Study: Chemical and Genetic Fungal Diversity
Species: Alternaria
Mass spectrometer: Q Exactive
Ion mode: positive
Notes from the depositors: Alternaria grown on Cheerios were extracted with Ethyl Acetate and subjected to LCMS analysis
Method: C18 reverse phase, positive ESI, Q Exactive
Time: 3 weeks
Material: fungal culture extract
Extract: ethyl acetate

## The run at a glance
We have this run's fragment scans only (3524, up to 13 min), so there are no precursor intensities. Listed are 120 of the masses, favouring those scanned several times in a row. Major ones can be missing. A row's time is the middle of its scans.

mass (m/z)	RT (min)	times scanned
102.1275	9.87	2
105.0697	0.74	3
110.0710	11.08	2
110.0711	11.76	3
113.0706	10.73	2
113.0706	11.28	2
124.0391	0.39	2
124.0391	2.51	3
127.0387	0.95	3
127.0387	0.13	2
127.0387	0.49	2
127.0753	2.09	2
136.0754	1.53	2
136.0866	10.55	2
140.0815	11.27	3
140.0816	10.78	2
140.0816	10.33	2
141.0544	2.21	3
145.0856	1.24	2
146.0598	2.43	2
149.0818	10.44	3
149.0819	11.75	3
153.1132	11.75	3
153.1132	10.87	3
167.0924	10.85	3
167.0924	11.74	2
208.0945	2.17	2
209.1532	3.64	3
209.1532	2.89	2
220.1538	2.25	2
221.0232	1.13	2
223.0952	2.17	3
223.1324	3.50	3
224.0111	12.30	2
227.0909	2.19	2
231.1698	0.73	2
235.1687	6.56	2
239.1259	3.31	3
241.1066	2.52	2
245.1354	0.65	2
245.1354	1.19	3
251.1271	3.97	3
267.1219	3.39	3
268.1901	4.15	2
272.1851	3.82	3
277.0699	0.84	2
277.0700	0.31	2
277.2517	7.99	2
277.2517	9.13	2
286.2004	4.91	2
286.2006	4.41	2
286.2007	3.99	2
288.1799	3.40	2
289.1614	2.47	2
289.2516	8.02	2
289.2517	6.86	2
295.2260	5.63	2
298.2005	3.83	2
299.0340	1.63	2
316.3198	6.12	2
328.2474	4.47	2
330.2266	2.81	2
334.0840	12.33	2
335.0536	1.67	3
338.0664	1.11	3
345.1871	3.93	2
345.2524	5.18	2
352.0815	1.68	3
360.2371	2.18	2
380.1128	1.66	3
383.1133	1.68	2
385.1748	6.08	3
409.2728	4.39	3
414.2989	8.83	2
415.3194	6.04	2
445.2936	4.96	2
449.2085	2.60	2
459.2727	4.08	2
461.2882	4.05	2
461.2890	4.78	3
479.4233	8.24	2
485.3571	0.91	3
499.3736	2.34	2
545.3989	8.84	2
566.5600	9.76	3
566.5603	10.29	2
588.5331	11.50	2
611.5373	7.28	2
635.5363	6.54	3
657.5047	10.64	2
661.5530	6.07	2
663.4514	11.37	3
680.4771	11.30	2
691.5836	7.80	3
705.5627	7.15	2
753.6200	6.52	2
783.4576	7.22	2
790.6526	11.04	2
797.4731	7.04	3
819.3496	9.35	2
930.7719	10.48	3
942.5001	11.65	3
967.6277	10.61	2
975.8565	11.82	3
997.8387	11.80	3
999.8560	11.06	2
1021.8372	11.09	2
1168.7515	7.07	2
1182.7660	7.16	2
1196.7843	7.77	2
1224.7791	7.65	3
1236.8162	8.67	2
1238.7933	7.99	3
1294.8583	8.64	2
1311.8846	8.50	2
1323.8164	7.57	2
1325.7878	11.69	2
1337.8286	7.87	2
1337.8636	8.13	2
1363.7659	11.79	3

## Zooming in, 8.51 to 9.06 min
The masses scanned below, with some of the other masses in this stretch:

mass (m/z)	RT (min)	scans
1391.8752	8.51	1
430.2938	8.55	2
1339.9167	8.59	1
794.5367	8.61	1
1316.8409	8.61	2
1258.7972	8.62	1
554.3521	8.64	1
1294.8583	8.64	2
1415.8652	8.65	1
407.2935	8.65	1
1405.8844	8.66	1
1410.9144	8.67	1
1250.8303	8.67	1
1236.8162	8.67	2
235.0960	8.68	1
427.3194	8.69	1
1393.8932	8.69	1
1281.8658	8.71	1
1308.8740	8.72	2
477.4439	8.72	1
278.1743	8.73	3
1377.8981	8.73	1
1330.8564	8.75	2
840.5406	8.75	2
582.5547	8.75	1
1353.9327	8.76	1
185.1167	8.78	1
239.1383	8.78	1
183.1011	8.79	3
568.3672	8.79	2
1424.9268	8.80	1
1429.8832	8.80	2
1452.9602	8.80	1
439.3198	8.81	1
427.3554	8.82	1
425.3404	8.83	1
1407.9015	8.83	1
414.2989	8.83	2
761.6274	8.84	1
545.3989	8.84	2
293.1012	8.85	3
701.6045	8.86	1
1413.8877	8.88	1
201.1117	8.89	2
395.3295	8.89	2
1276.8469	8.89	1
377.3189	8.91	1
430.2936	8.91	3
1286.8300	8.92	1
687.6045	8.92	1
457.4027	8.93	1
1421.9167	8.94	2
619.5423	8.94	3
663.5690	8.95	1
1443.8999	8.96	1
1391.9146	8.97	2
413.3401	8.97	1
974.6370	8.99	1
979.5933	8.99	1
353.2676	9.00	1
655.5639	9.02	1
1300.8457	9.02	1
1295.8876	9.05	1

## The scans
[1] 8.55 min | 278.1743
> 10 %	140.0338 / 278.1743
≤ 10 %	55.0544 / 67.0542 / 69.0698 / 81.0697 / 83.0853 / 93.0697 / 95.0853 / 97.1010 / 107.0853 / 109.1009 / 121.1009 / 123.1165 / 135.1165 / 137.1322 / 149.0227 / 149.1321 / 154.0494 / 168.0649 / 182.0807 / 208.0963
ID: Ion C16H24NO3+, likely [M+H]+ of C16H23NO3; structure open.
Annotated peaks: 55.0544 C4H7+; 67.0542 C5H7+; 69.0698 C5H9+; 81.0697 C6H9+; 83.0853 C6H11+; 93.0697 C7H9+; 95.0853 C7H11+; 97.1010 C7H13+; 107.0853 C8H11+; 109.1009 C8H13+; 135.1165 C10H15+; 137.1322 C10H17+; 140.0338 C6H6NO3+; 149.0227 C8H5O3+; 149.1321 C11H17+; 154.0494 C7H8NO3+; 168.0649 C8H10NO3+; 182.0807 C9H12NO3+ loss of C7H12; 208.0963 C11H14NO3+ loss of C5H10; 278.1743 C16H24NO3+ (precursor)
Ranked candidates for C16H23NO3 [M+H]+: Cordypyridone B, C=CC1(C)CC(C)CC(C)C1c1c(O)ccn(O)c1=O 0.33; CC1CC(C)C2c3c(ccn(O)c3=O)OC(C)C2(C)C1 0.16; C=CCC1CC(C)CC(C)C1c1c(O)ccn(O)c1=O 0.12; Hypocrellutin A, CC1CC(C)C2c3c(ccn(O)c3=O)OC(C)(C1)C2C 0.10; none of these 0.29

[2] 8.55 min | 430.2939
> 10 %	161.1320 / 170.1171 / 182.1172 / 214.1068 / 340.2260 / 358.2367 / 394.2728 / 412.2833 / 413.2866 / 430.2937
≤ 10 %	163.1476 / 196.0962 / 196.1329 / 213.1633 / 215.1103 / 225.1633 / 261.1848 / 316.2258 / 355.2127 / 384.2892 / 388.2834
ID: C26H39NO4, [M+H]+, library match (level 2). SMILES CCC(C)c1c(O)c(C(=O)C2C3C(C)CC(C)CC3C=CC2C2(C)OC2C)c(O)n1C.
Annotated peaks: 161.1320 C12H17+; 163.1476 C12H19+; 170.1171 C9H16NO2+ (piece *c1c(O)c(C(C)CC)n(C)c1O); 182.1172 C10H16NO2+; 196.0962 C10H14NO3+ (piece *C(=O)c1c(O)c(C(C)CC)n(C)c1O); 196.1329 C11H18NO2+; 213.1633 C16H21+; 214.1068 C10H16NO4+; 225.1633 C17H21+; 261.1848 C17H25O2+ (piece *C(=O)C1C2C(C)CC(C)CC2C=CC1C1(C)OC1C); 316.2258 C20H30NO2+; 340.2260 C22H30NO2+ loss of C4H10O2; 358.2367 C22H32NO3+ (piece *C1C=CC2CC(C)CC(C)C2C1C(=O)c1c(O)c(C(C)CC)n(C)c1O); 384.2892 C25H38NO2+ loss of CH2O2; 388.2834 C24H38NO3+ loss of C2H2O; 394.2728 C26H36NO2+ loss of 2 H2O; 412.2833 C26H38NO3+ loss of H2O; 430.2937 C26H40NO4+ (precursor)

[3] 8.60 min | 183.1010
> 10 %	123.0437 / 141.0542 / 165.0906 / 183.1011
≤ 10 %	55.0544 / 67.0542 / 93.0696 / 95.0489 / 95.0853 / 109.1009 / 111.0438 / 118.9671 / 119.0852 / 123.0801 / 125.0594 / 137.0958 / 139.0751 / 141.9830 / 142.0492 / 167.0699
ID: Ion C10H15O3+, likely [M+H]+ of C10H14O3; structure open.
Annotated peaks: 55.0544 C4H7+; 67.0542 C5H7+; 93.0696 C7H9+ loss of C3H6O3; 95.0489 C6H7O+ loss of C4H8O2; 95.0853 C7H11+ loss of C3H4O3; 109.1009 C8H13+ loss of C2H2O3; 111.0438 C6H7O2+ loss of C4H8O; 119.0852 C9H11+ loss of CH2O2 + H2O; 123.0437 C7H7O2+ loss of C3H8O; 123.0801 C8H11O+ loss of C2H4O2; 125.0594 C7H9O2+ loss of C3H6O; 137.0958 C9H13O+ loss of CH2O2; 139.0751 C8H11O2+ loss of C2H4O; 141.0542 C7H9O3+ loss of C3H6; 165.0906 C10H13O2+ loss of H2O; 167.0699 C9H11O3+ loss of CH4; 183.1011 C10H15O3+ (precursor)

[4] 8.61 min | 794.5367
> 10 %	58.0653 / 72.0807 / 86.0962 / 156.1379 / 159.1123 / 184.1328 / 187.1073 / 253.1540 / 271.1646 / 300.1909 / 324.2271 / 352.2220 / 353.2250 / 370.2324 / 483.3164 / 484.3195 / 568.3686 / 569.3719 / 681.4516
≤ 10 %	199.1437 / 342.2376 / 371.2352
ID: Ion C40H72N7O9+, likely [M+H]+ of C40H71N7O9; structure open.
Annotated peaks: 58.0653 C3H8N+; 72.0807 C4H10N+; 86.0962 C5H12N+; 156.1379 C9H18NO+; 159.1123 C7H15N2O2+; 184.1328 C10H18NO2+; 187.1073 C8H15N2O3+; 199.1437 C10H19N2O2+; 253.1540 C13H21N2O3+; 271.1646 C13H23N2O4+; 300.1909 C14H26N3O4+; 324.2271 C17H30N3O3+; 342.2376 C17H32N3O4+; 352.2220 C18H30N3O4+; 370.2324 C18H32N3O5+; 483.3164 C24H43N4O6+; 568.3686 C28H50N5O7+; 681.4516 C34H61N6O8+

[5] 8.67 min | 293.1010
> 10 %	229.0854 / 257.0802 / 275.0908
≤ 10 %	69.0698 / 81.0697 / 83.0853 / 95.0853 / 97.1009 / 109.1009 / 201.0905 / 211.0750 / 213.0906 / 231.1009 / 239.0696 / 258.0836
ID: C15H16O6, [M+H]+: Altenuene or an isomer (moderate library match). COc1cc(O)c2c(c1)C1=CC(O)C(O)CC1(C)OC2=O. Belongs to Benzopyrans.
Annotated peaks: 201.0905 C13H13O2+ loss of C2H4O4; 211.0750 C14H11O2+; 213.0906 C14H13O2+ loss of CH4O4; 229.0854 C14H13O3+ loss of CH2O2 + H2O; 231.1009 C14H15O3+ loss of CH2O3; 239.0696 C15H11O3+ loss of 3 H2O; 257.0802 C15H13O4+ loss of 2 H2O; 275.0908 C15H15O5+ loss of H2O

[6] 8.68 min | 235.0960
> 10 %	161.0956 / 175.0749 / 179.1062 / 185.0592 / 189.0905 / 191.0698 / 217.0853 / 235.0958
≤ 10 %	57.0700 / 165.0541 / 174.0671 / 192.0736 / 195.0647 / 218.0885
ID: Ion C13H15O4+, likely [M+H]+ of C13H14O4; structure open.
Annotated peaks: 57.0700 C4H9+; 161.0956 C11H13O+ loss of C2H2O3; 165.0541 C9H9O3+ loss of C4H6O; 174.0671 C11H10O2+•; 175.0749 C11H11O2+ loss of C2H4O2; 179.1062 C11H15O2+ loss of C2O2; 185.0592 C12H9O2+; 189.0905 C12H13O2+ loss of CH2O2; 191.0698 C11H11O3+ loss of C2H4O; 195.0647 C10H11O4+ loss of C3H4; 217.0853 C13H13O3+ loss of H2O; 235.0958 C13H15O4+ (precursor)

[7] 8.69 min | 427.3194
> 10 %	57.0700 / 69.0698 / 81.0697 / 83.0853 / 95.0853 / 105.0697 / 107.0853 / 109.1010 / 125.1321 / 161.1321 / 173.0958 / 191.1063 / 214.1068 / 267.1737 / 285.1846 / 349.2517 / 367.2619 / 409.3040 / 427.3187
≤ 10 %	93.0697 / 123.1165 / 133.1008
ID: Composition C28H43O3+; not identified further. Class: Steroids and steroid derivatives.
Annotated peaks: 57.0700 C4H9+; 69.0698 C5H9+; 81.0697 C6H9+; 83.0853 C6H11+; 93.0697 C7H9+; 95.0853 C7H11+; 105.0697 C8H9+; 107.0853 C8H11+; 109.1010 C8H13+; 125.1321 C9H17+; 133.1008 C10H13+; 161.1321 C12H17+; 173.0958 C12H13O+; 191.1063 C12H15O2+; 267.1737 C19H23O+; 285.1846 C19H25O2+; 349.2517 C25H33O+; 367.2619 C25H35O2+ loss of C3H8O; 427.3187 C28H43O3+ (precursor)

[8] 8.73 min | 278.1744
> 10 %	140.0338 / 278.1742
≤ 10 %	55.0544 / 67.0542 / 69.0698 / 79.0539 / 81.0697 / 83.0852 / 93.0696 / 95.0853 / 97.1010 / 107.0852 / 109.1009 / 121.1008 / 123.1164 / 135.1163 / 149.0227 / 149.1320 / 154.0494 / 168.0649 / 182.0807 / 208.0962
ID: Ion C16H24NO3+, likely [M+H]+ of C16H23NO3; structure open.
Annotated peaks: 55.0544 C4H7+; 67.0542 C5H7+; 69.0698 C5H9+; 79.0539 C6H7+; 81.0697 C6H9+; 83.0852 C6H11+; 93.0696 C7H9+; 95.0853 C7H11+; 97.1010 C7H13+; 107.0852 C8H11+; 109.1009 C8H13+; 135.1163 C10H15+; 140.0338 C6H6NO3+; 149.0227 C8H5O3+; 149.1320 C11H17+; 154.0494 C7H8NO3+; 168.0649 C8H10NO3+; 182.0807 C9H12NO3+ loss of C7H12; 208.0962 C11H14NO3+ loss of C5H10; 278.1742 C16H24NO3+ (precursor)
Ranked candidates for C16H23NO3 [M+H]+: Cordypyridone B, C=CC1(C)CC(C)CC(C)C1c1c(O)ccn(O)c1=O 0.33; CC1CC(C)C2c3c(ccn(O)c3=O)OC(C)C2(C)C1 0.16; C=CCC1CC(C)CC(C)C1c1c(O)ccn(O)c1=O 0.12; Hypocrellutin A, CC1CC(C)C2c3c(ccn(O)c3=O)OC(C)(C1)C2C 0.10; none of these 0.29

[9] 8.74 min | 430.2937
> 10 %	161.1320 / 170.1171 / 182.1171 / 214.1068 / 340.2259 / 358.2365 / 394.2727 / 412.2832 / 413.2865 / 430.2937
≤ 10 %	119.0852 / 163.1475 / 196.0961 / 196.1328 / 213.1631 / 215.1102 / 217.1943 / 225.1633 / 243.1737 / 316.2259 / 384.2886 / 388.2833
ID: [M+H]+ of C26H39NO4; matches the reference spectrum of CCC(C)c1c(O)c(C(=O)C2C3C(C)CC(C)CC3C=CC2C2(C)OC2C)c(O)n1C. Regioisomers cannot be ruled out by MS2.
Annotated peaks: 119.0852 C9H11+; 161.1320 C12H17+; 163.1475 C12H19+; 170.1171 C9H16NO2+ (piece *c1c(O)c(C(C)CC)n(C)c1O); 182.1171 C10H16NO2+; 196.0961 C10H14NO3+ (piece *C(=O)c1c(O)c(C(C)CC)n(C)c1O); 196.1328 C11H18NO2+; 213.1631 C16H21+; 214.1068 C10H16NO4+; 217.1943 C16H25+; 225.1633 C17H21+; 243.1737 C17H23O+; 316.2259 C20H30NO2+; 340.2259 C22H30NO2+ loss of C4H10O2; 358.2365 C22H32NO3+ (piece *C1C=CC2CC(C)CC(C)C2C1C(=O)c1c(O)c(C(C)CC)n(C)c1O); 384.2886 C25H38NO2+ loss of CH2O2; 388.2833 C24H38NO3+ loss of C2H2O; 394.2727 C26H36NO2+ loss of 2 H2O; 412.2832 C26H38NO3+ loss of H2O; 430.2937 C26H40NO4+ (precursor)

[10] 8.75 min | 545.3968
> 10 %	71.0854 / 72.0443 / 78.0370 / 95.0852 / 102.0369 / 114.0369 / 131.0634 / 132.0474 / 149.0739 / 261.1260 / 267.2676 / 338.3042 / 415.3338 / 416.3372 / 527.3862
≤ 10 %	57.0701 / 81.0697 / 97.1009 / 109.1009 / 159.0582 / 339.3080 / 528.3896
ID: Ion C29H57N2O5S+, likely [M+H]+ of C29H56N2O5S; structure open. Class: Fatty Acyls.
Annotated peaks: 57.0701 C4H9+; 71.0854 C5H11+; 72.0443 C3H6NO+; 78.0370 C2H8NS+; 81.0697 C6H9+; 95.0852 C7H11+; 97.1009 C7H13+; 102.0369 C4H8NS+; 109.1009 C8H13+; 114.0369 C5H8NS+; 131.0634 C5H11N2S+; 132.0474 C5H10NOS+; 149.0739 C5H13N2OS+; 159.0582 C6H11N2OS+; 267.2676 C18H35O+; 338.3042 C21H40NO2+; 415.3338 C23H47N2O2S+; 527.3862 C29H55N2O4S+ loss of H2O
Ranked candidates for C29H56N2O5S [M+H]+: CCCCCCCCCCCCCCCCCC(=O)SCCNC(=O)CCNC(=O)C(O)C(C)(C)CO (in silico) 0.21; none of these 0.79

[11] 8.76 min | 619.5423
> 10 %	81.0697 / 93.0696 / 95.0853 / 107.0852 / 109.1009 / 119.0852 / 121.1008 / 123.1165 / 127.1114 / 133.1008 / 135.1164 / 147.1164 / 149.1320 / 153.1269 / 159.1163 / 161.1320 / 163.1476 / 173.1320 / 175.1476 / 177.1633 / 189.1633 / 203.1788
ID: Precursor ion composition C43H71O2+; no structure assigned.
Annotated peaks: 81.0697 C6H9+; 93.0696 C7H9+; 95.0853 C7H11+; 107.0852 C8H11+; 109.1009 C8H13+; 119.0852 C9H11+; 127.1114 C8H15O+; 133.1008 C10H13+; 135.1164 C10H15+; 147.1164 C11H15+; 149.1320 C11H17+; 153.1269 C10H17O+; 159.1163 C12H15+; 161.1320 C12H17+; 163.1476 C12H19+; 173.1320 C13H17+; 175.1476 C13H19+; 177.1633 C13H21+; 189.1633 C14H21+; 203.1788 C15H23+

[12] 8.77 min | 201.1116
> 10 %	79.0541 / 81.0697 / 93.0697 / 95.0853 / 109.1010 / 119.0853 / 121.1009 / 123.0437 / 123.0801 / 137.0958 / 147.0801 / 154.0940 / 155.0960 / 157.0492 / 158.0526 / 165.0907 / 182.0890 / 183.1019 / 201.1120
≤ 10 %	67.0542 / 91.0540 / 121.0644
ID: Ion C10H17O4+, likely [M+H]+ of C10H16O4; structure open.
Annotated peaks: 67.0542 C5H7+; 79.0541 C6H7+; 81.0697 C6H9+; 91.0540 C7H7+; 93.0697 C7H9+; 95.0853 C7H11+; 109.1010 C8H13+ loss of C2H4O4; 119.0853 C9H11+; 121.0644 C8H9O+; 123.0437 C7H7O2+; 123.0801 C8H11O+ loss of C2H6O3; 137.0958 C9H13O+ loss of CH2O2 + H2O; 147.0801 C10H11O+ loss of 3 H2O; 157.0492 C7H9O4+ loss of C3H8; 165.0907 C10H13O2+ loss of 2 H2O; 183.1019 C10H15O3+ loss of H2O; 201.1120 C10H17O4+ (precursor)

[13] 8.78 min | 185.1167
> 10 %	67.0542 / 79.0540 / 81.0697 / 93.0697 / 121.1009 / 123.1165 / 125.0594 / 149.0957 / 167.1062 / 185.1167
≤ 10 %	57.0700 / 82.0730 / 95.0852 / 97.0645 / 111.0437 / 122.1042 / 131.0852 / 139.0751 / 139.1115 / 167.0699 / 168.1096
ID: Ion C10H17O3+, likely [M+H]+ of C10H16O3; structure open.
Annotated peaks: 57.0700 C4H9+; 67.0542 C5H7+; 79.0540 C6H7+; 81.0697 C6H9+; 93.0697 C7H9+ loss of C3H8O3; 95.0852 C7H11+ loss of C3H6O3; 97.0645 C6H9O+ loss of C4H8O2; 111.0437 C6H7O2+ loss of C4H10O; 125.0594 C7H9O2+ loss of C3H8O; 131.0852 C10H11+ loss of 3 H2O; 139.0751 C8H11O2+ loss of C2H6O; 139.1115 C9H15O+ loss of CH2O2; 149.0957 C10H13O+ loss of 2 H2O; 167.1062 C10H15O2+ loss of H2O; 185.1167 C10H17O3+ (precursor)

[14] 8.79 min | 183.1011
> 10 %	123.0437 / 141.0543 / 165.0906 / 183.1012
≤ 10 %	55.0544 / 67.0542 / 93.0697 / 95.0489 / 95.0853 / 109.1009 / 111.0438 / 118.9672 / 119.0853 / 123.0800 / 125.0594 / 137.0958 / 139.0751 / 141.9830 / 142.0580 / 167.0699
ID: Composition C10H15O3+; not identified further.
Annotated peaks: 55.0544 C4H7+; 67.0542 C5H7+; 93.0697 C7H9+ loss of C3H6O3; 95.0489 C6H7O+ loss of C4H8O2; 95.0853 C7H11+ loss of C3H4O3; 109.1009 C8H13+ loss of C2H2O3; 111.0438 C6H7O2+ loss of C4H8O; 119.0853 C9H11+ loss of CH2O2 + H2O; 123.0437 C7H7O2+ loss of C3H8O; 123.0800 C8H11O+ loss of C2H4O2; 125.0594 C7H9O2+ loss of C3H6O; 137.0958 C9H13O+ loss of CH2O2; 139.0751 C8H11O2+ loss of C2H4O; 141.0543 C7H9O3+ loss of C3H6; 165.0906 C10H13O2+ loss of H2O; 167.0699 C9H11O3+ loss of CH4; 183.1012 C10H15O3+ (precursor)

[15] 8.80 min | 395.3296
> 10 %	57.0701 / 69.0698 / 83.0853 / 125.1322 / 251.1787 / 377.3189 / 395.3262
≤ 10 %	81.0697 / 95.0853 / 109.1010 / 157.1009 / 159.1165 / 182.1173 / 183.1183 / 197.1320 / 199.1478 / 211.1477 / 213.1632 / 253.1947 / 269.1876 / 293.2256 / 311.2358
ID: Ion C28H43O+, likely [M+H]+ of C28H42O; structure open. Class: Steroids and steroid derivatives.
Annotated peaks: 57.0701 C4H9+; 69.0698 C5H9+; 81.0697 C6H9+; 83.0853 C6H11+; 95.0853 C7H11+; 109.1010 C8H13+; 125.1322 C9H17+; 157.1009 C12H13+; 159.1165 C12H15+; 197.1320 C15H17+; 199.1478 C15H19+; 211.1477 C16H19+; 213.1632 C16H21+; 251.1787 C19H23+; 253.1947 C19H25+; 293.2256 C22H29+; 311.2358 C22H31O+ loss of C6H12; 377.3189 C28H41+ loss of H2O; 395.3262 C28H43O+ (precursor)
Ranked candidates: CC(C)C(C)C=CC(C)C1CC=C2C3=C(CCC21C)C1(C)CCC(O)CC1=CC3 as [M+H]+ 0.34; Cerevisterol, CC(C)C(C)C=CC(C)C1CCC2C3=CC(O)C4(O)CC(O)CCC4(C)C3CCC21C as [M+H-2H2O]+ 0.14; none of these 0.52

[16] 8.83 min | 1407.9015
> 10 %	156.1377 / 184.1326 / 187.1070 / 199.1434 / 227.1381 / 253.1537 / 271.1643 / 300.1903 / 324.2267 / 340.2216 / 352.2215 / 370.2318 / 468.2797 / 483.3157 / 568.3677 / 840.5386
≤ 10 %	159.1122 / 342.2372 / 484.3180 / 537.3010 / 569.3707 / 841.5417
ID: Fragments with one fitting formula: 159.1122 C7H15N2O2+, 156.1377 C9H18NO+.

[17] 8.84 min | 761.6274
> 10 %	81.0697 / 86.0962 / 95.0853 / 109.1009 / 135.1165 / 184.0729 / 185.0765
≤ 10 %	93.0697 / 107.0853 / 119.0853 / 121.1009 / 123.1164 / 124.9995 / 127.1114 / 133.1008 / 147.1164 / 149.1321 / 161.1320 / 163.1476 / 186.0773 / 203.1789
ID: Fragments with one fitting formula: 163.1476 C12H19+, 161.1320 C12H17+, 149.1321 C11H17+, 135.1165 C10H15+, 109.1009 C8H13+, 107.0853 C8H11+, 95.0853 C7H11+, 86.0962 C5H12N+, 81.0697 C6H9+.

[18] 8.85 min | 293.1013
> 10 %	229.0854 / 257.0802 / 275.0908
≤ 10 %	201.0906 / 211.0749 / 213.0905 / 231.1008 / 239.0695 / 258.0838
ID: Putatively Altenuene (C15H16O6, [M+H]+): C1(=O)OC2(C)CC(O)C(O)C=C2c2cc(OC)cc(O)c21 Stereochemistry is not determined. (Benzopyrans).
Annotated peaks: 201.0906 C13H13O2+ loss of C2H4O4; 211.0749 C14H11O2+; 213.0905 C14H13O2+ loss of CH4O4; 229.0854 C14H13O3+ loss of CH2O2 + H2O; 231.1008 C14H15O3+ loss of CH2O3; 239.0695 C15H11O3+ loss of 3 H2O; 257.0802 C15H13O4+ loss of 2 H2O; 275.0908 C15H15O5+ loss of H2O

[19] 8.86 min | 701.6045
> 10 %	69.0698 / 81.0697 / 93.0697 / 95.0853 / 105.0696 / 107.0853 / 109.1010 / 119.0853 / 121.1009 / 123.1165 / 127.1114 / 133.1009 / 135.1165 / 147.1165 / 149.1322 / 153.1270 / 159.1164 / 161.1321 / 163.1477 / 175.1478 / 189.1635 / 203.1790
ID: Candidate ion formulas, none certain: C45H81O5+ 0.60. If right, neutral C45H80O5, [M+H]+. Under C45H81O5+: fragments: 203.1790 C15H23+, 189.1635 C14H21+, 175.1478 C13H19+, 163.1477 C12H19+, 161.1321 C12H17+, 159.1164 C12H15+, 153.1270 C10H17O+, 149.1322 C11H17+, 147.1165 C11H15+, 135.1165 C10H15+, 133.1009 C10H13+, 127.1114 C8H15O+, 119.0853 C9H11+, 109.1010 C8H13+, 107.0853 C8H11+, 105.0696 C8H9+, 95.0853 C7H11+, 93.0697 C7H9+, 81.0697 C6H9+, 69.0698 C5H9+. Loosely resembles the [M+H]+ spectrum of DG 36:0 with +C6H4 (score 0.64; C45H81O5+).

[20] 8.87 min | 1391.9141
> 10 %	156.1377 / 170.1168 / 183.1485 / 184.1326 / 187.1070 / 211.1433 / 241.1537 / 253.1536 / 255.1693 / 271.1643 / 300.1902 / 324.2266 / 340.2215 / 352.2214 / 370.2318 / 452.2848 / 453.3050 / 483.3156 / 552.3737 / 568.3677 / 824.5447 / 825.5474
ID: Fragments with one fitting formula: 156.1377 C9H18NO+.

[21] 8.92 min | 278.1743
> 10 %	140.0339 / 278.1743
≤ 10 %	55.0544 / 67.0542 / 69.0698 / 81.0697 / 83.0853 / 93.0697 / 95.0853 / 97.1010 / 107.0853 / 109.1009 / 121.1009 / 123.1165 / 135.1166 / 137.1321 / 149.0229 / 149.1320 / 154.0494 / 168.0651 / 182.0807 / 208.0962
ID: Ion C16H24NO3+, likely [M+H]+ of C16H23NO3; structure open.
Annotated peaks: 55.0544 C4H7+; 67.0542 C5H7+; 69.0698 C5H9+; 81.0697 C6H9+; 83.0853 C6H11+; 93.0697 C7H9+; 95.0853 C7H11+; 97.1010 C7H13+; 107.0853 C8H11+; 109.1009 C8H13+; 135.1166 C10H15+; 137.1321 C10H17+; 140.0339 C6H6NO3+; 149.0229 C8H5O3+; 149.1320 C11H17+; 154.0494 C7H8NO3+; 168.0651 C8H10NO3+; 182.0807 C9H12NO3+ loss of C7H12; 208.0962 C11H14NO3+ loss of C5H10; 278.1743 C16H24NO3+ (precursor)
Ranked candidates for C16H23NO3 [M+H]+: Cordypyridone B, C=CC1(C)CC(C)CC(C)C1c1c(O)ccn(O)c1=O 0.33; CC1CC(C)C2c3c(ccn(O)c3=O)OC(C)C2(C)C1 0.16; C=CCC1CC(C)CC(C)C1c1c(O)ccn(O)c1=O 0.12; Hypocrellutin A, CC1CC(C)C2c3c(ccn(O)c3=O)OC(C)(C1)C2C 0.10; none of these 0.29

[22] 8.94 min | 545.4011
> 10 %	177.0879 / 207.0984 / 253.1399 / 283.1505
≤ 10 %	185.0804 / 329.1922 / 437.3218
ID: No confident match or formula.

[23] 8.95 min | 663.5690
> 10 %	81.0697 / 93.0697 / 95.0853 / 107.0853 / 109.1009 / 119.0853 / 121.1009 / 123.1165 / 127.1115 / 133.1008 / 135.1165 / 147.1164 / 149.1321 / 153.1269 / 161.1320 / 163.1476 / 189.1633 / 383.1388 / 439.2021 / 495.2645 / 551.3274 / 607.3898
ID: Ion formula probably C45H75O3+.
Annotated peaks: 81.0697 C6H9+; 93.0697 C7H9+; 95.0853 C7H11+; 107.0853 C8H11+; 109.1009 C8H13+; 119.0853 C9H11+; 127.1115 C8H15O+; 133.1008 C10H13+; 135.1165 C10H15+; 147.1164 C11H15+; 149.1321 C11H17+; 153.1269 C10H17O+; 161.1320 C12H17+; 163.1476 C12H19+; 189.1633 C14H21+

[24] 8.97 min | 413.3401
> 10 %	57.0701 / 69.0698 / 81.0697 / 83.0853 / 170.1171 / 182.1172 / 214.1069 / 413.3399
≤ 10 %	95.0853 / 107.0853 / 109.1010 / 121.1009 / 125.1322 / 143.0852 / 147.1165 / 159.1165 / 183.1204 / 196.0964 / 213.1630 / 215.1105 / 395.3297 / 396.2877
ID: Ion C28H45O2+, likely [M+H]+ of C28H44O2; structure open.
Annotated peaks: 57.0701 C4H9+; 69.0698 C5H9+; 81.0697 C6H9+; 83.0853 C6H11+; 95.0853 C7H11+; 107.0853 C8H11+; 109.1010 C8H13+; 125.1322 C9H17+; 143.0852 C11H11+; 147.1165 C11H15+; 159.1165 C12H15+; 213.1630 C16H21+; 395.3297 C28H43O+ loss of H2O; 413.3399 C28H45O2+ (precursor)
Ranked candidates for C28H44O2 [M+H]+: 1alpha-hydroxyvitamin D2, C=C1C(=CC=C2CCCC3(C)C2CCC3C(C)C=CC(C)C(C)C)CC(O)CC1O 0.21; CC(C)C(C)C=CC(C)C1CCC2C3CC(O)C4=CC(=O)CCC4(C)C3CCC12C 0.06; 5,6-Epoxyergosterol, CC(C)C(C)C=CC(C)C1CCC2C3=CC4OC45CC(O)CCC5(C)C3CCC21C 0.03; CC(C)C(C)C=CC(C)C1CCC2C3=CC(=O)C4(O)CCCCC4(C)C3CCC21C (in silico) 0.03; none of these 0.67

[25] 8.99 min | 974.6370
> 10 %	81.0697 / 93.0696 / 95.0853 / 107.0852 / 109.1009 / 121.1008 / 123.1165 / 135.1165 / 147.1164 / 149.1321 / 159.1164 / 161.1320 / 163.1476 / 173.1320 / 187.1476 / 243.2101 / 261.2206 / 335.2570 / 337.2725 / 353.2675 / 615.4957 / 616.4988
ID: Fragments with one fitting formula: 173.1320 C13H17+, 163.1476 C12H19+, 161.1320 C12H17+, 159.1164 C12H15+, 149.1321 C11H17+, 147.1164 C11H15+, 135.1165 C10H15+, 109.1009 C8H13+, 107.0852 C8H11+, 95.0853 C7H11+, 93.0696 C7H9+, 81.0697 C6H9+.

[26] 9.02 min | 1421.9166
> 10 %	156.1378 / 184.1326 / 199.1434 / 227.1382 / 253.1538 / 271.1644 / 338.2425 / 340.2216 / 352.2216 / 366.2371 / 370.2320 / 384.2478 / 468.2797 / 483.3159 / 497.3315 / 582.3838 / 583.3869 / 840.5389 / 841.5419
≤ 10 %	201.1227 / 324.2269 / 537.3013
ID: Fragments with one fitting formula: 156.1378 C9H18NO+.

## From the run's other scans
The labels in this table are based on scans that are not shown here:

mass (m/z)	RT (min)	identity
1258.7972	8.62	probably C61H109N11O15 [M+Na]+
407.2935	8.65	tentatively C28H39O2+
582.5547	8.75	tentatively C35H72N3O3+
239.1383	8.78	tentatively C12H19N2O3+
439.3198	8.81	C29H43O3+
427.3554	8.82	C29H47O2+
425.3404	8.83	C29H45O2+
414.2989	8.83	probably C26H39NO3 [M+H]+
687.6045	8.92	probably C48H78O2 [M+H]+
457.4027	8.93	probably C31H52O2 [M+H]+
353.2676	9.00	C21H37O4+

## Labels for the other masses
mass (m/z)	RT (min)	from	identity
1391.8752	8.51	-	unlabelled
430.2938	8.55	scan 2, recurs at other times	putatively CCC(C)c1c(O)c(C(=O)C2C3C(C)CC(C)CC3C=CC2C2(C)OC2C)c(O)n1C, C26H39NO4 [M+H]+ (perhaps background, or a peak's tail)
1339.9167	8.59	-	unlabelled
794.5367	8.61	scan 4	probably C40H71N7O9 [M+H]+
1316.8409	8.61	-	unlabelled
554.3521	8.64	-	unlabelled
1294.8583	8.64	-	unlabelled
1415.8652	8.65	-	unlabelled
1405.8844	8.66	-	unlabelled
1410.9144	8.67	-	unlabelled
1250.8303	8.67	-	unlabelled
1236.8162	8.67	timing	probably [M+H]+ of the molecule that gives 1258.7972 (C61H109N11O15)
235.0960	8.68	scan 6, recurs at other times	probably C13H14O4 [M+H]+ (perhaps background, or a peak's tail)
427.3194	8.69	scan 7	C28H43O3+
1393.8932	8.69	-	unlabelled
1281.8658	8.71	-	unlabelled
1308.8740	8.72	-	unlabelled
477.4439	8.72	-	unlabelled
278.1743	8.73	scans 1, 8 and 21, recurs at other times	probably C16H23NO3 [M+H]+ (perhaps background, or a peak's tail)
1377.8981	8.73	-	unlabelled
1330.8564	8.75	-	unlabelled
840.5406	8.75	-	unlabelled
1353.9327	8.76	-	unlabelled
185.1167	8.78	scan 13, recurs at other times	probably C10H16O3 [M+H]+ (perhaps background, or a peak's tail)
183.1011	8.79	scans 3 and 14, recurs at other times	probably C10H14O3 [M+H]+ (perhaps background, or a peak's tail)
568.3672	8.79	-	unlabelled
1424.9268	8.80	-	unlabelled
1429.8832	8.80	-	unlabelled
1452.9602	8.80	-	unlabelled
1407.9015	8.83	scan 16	unlabelled
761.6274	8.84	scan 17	unlabelled
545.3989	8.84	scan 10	probably C29H56N2O5S [M+H]+
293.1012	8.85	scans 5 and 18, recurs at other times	putatively Altenuene, C15H16O6 [M+H]+ (perhaps background, or a peak's tail)
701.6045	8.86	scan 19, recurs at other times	unlabelled (perhaps background, or a peak's tail)
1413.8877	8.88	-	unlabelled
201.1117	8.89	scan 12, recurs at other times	probably C10H16O4 [M+H]+ (perhaps background, or a peak's tail)
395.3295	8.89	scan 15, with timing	probably [M+H-H2O]+ of the molecule that gives 413.3401 (C28H44O2)
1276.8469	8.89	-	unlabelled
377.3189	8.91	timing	probably [M+H-2H2O]+ of the molecule that gives 413.3401 (C28H44O2)
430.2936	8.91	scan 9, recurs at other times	putatively CCC(C)c1c(O)c(C(=O)C2C3C(C)CC(C)CC3C=CC2C2(C)OC2C)c(O)n1C, C26H39NO4 [M+H]+ (perhaps background, or a peak's tail)
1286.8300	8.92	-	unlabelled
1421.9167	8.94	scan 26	unlabelled
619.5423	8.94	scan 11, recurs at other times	C43H71O2+ (perhaps background, or a peak's tail)
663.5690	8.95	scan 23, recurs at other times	tentatively C45H75O3+ (perhaps background, or a peak's tail)
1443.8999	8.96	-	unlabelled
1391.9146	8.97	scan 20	unlabelled
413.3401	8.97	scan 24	probably C28H44O2 [M+H]+
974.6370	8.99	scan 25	unlabelled
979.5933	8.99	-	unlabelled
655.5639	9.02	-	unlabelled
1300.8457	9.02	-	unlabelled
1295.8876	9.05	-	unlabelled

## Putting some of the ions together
- At 8.62 min, 2 masses probably come from one molecule, C61H109N11O15: 1258.7972 [M+Na]+ and 1236.8162 [M+H]+.
- At 8.97 min, 3 masses probably come from one molecule, C28H44O2: 413.3401 [M+H]+, 395.3295 [M+H-H2O]+ and 377.3189 [M+H-2H2O]+.